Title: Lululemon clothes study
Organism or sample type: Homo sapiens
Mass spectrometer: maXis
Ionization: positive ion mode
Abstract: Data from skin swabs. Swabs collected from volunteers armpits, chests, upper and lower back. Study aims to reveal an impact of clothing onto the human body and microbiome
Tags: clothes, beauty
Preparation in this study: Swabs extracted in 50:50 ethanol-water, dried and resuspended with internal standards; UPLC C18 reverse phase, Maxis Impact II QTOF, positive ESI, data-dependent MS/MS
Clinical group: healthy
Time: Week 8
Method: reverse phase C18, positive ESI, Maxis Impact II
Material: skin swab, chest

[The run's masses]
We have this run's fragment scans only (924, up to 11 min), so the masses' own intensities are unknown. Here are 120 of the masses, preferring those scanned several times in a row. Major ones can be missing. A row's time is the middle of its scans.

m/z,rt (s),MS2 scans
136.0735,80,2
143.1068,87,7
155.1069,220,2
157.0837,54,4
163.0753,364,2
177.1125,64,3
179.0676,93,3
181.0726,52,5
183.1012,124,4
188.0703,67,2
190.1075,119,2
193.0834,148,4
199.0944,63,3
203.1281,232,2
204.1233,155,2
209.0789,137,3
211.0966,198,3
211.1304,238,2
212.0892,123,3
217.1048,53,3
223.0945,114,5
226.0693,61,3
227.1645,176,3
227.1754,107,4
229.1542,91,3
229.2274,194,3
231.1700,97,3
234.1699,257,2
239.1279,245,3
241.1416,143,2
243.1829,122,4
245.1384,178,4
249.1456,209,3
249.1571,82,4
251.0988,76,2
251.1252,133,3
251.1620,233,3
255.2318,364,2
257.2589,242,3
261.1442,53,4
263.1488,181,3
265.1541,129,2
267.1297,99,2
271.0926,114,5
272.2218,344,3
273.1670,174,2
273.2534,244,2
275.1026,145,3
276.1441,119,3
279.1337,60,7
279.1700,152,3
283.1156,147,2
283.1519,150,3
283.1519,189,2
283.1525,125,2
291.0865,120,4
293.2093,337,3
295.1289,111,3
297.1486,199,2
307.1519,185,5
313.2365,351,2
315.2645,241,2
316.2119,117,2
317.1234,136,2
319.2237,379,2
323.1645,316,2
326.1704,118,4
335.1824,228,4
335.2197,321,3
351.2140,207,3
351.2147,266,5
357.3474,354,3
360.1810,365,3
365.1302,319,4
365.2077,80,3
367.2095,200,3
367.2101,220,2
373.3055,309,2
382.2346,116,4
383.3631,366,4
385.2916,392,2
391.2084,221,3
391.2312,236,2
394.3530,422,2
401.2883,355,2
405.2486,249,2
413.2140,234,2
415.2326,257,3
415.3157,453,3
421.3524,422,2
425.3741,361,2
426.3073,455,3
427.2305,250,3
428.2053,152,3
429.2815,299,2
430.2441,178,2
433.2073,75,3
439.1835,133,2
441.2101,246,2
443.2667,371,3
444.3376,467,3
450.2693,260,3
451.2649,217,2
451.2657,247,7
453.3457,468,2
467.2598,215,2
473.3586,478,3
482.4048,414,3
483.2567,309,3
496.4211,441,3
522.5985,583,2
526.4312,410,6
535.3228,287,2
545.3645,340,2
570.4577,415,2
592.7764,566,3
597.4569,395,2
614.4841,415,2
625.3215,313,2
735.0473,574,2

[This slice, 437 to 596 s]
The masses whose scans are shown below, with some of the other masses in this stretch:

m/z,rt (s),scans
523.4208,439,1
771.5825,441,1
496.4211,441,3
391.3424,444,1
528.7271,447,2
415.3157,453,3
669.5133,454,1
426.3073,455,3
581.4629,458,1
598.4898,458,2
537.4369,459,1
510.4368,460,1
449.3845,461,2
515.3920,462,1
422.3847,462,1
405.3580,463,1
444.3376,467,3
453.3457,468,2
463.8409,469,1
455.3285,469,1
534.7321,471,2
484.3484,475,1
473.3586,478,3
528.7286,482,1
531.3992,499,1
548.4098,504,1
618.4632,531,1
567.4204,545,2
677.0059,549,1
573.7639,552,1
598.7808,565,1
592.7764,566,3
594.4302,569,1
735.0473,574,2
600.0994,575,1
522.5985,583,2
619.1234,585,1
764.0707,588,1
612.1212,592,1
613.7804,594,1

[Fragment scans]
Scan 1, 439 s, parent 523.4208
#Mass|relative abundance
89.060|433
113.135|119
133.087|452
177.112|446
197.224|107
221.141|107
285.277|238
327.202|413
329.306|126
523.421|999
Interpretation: Ion C28H59O8+, likely [M+H]+ of C28H58O8; structure open. Class: Organooxygen compounds.
Chance of each structure for C28H58O8 [M+H]+: CCCCCCCCCCCCCCOCCOCCOCCOCCOCCOCCOCCO, p=0.45; not listed, p=0.55

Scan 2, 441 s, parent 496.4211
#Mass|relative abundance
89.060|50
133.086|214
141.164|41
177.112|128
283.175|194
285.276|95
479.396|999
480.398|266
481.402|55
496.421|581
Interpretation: Tentatively 3,6,9,12,15,18-Hexaoxadotriacontan-1-ol, CCCCCCCCCCCCCCOCCOCCOCCOCCOCCOCCO or a related isomer (C26H54O7, [M+NH4]+). Class: Organooxygen compounds.

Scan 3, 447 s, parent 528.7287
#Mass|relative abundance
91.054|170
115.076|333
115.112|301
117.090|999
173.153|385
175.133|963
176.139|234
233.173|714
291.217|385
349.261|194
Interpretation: Unknown.

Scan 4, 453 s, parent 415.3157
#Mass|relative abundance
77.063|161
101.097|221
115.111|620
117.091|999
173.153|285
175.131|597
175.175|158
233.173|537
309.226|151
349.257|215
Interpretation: No annotation.

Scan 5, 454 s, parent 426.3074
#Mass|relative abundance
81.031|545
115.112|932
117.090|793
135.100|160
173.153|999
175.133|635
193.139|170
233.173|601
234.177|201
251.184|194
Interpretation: Tentative composition C20H44NO8+.

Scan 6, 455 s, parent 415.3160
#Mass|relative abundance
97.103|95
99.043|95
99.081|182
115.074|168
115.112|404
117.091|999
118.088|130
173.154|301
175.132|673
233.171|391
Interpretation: Formula candidates: C22H43N2O5+, score 0.33. By mass alone: 97.103 C7H13+.

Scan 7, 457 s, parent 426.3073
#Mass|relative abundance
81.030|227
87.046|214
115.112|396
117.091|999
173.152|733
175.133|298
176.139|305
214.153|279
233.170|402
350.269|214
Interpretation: Tentative composition C20H44NO8+. A better scan would help confirm this.

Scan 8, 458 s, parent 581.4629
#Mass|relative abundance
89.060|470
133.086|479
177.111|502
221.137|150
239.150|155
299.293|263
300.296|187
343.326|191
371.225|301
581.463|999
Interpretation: Ion C31H65O9+, likely [M+H]+ of C31H64O9; structure open.
Chance of each structure for C31H64O9 [M+H]+: CCCCCCCCCCCCCCCOCCOCCOCCOCCOCCOCCOCCOCCO, p=0.28; not listed, p=0.72

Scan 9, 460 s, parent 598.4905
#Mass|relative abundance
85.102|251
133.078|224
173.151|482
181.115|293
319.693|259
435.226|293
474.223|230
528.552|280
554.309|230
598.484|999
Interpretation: Elutes with scan 8, and together they fit one molecule, C31H64O9, as [M+H]+ there and [M+NH4]+ here. So this ion is probably C31H68NO9+.

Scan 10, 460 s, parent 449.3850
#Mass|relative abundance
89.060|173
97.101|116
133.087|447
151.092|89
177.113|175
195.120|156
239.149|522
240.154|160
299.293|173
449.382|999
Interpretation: Tentatively CCCCCCCCCCCCCCCOCCOCCOCCOCCOCCO or a related isomer (C25H52O6, [M+H]+). Class: Organooxygen compounds.

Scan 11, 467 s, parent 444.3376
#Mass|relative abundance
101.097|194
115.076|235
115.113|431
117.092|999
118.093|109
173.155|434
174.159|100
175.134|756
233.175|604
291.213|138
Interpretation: No confident match or formula.

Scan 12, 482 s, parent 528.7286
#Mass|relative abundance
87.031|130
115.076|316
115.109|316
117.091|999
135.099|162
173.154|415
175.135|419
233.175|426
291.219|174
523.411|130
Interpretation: Not annotated.

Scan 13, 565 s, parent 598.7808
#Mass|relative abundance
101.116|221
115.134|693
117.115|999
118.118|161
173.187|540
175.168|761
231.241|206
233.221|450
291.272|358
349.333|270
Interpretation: By mass alone: 117.115 C4H13N4+.

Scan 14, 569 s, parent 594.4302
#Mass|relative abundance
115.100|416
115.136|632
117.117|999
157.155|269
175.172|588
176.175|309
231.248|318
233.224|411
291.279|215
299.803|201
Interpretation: Unassigned.

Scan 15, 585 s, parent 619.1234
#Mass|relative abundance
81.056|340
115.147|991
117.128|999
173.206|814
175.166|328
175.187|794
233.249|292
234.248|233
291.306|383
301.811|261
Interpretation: By mass alone: 117.128 C7H17O+, 115.147 C8H19+.

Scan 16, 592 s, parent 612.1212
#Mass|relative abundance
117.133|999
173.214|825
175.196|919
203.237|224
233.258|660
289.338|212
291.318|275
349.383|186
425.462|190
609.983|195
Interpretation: No confident match or formula.

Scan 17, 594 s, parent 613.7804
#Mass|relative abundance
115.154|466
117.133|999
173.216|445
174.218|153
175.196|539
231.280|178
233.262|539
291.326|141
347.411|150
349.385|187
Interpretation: No confident match or formula.

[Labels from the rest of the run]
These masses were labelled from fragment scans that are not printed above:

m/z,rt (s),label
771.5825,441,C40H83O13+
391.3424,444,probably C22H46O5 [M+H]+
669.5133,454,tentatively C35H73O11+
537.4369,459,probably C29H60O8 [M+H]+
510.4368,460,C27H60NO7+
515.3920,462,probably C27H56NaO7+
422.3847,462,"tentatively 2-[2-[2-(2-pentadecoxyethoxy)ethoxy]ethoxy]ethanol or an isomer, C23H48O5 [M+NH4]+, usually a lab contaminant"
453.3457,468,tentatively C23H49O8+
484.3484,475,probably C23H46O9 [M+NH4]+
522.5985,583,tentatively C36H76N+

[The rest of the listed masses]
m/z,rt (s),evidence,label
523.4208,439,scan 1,probably C28H58O8 [M+H]+
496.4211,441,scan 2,"tentatively 3,6,9,12,15,18-Hexaoxadotriacontan-1-ol or an isomer, C26H54O7 [M+NH4]+, usually a lab contaminant"
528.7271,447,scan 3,unknown
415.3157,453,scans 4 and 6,unknown
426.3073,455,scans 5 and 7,tentatively C20H44NO8+
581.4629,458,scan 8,probably C31H64O9 [M+H]+
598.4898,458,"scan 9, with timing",probably [M+NH4]+ of the molecule that gives 581.4629 (C31H64O9)
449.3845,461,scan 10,"tentatively CCCCCCCCCCCCCCCOCCOCCOCCOCCOCCO or an isomer, C25H52O6 [M+H]+, usually a lab contaminant"
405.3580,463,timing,"probably [M+H]+ of the molecule that gives 422.3847 (C23H48O5), usually a lab contaminant"
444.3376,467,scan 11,unknown
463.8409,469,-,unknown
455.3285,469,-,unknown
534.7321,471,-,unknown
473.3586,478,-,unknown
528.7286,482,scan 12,unknown
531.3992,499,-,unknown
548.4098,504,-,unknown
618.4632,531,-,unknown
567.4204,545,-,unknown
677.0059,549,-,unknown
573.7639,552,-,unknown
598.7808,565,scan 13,unknown
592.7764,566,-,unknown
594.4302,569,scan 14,unknown
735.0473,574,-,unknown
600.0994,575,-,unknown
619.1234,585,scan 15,unknown
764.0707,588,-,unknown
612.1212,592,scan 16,unknown
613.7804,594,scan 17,unknown

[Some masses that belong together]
- At 458 s, 2 masses probably come from one molecule, C31H64O9: 581.4629 [M+H]+ and 598.4898 [M+NH4]+.
- At 462 s, 2 masses probably come from one molecule, tentatively 2-[2-[2-(2-pentadecoxyethoxy)ethoxy]ethoxy]ethanol or an isomer (C23H48O5), usually a lab contaminant: 422.3847 [M+NH4]+ and 405.3580 [M+H]+.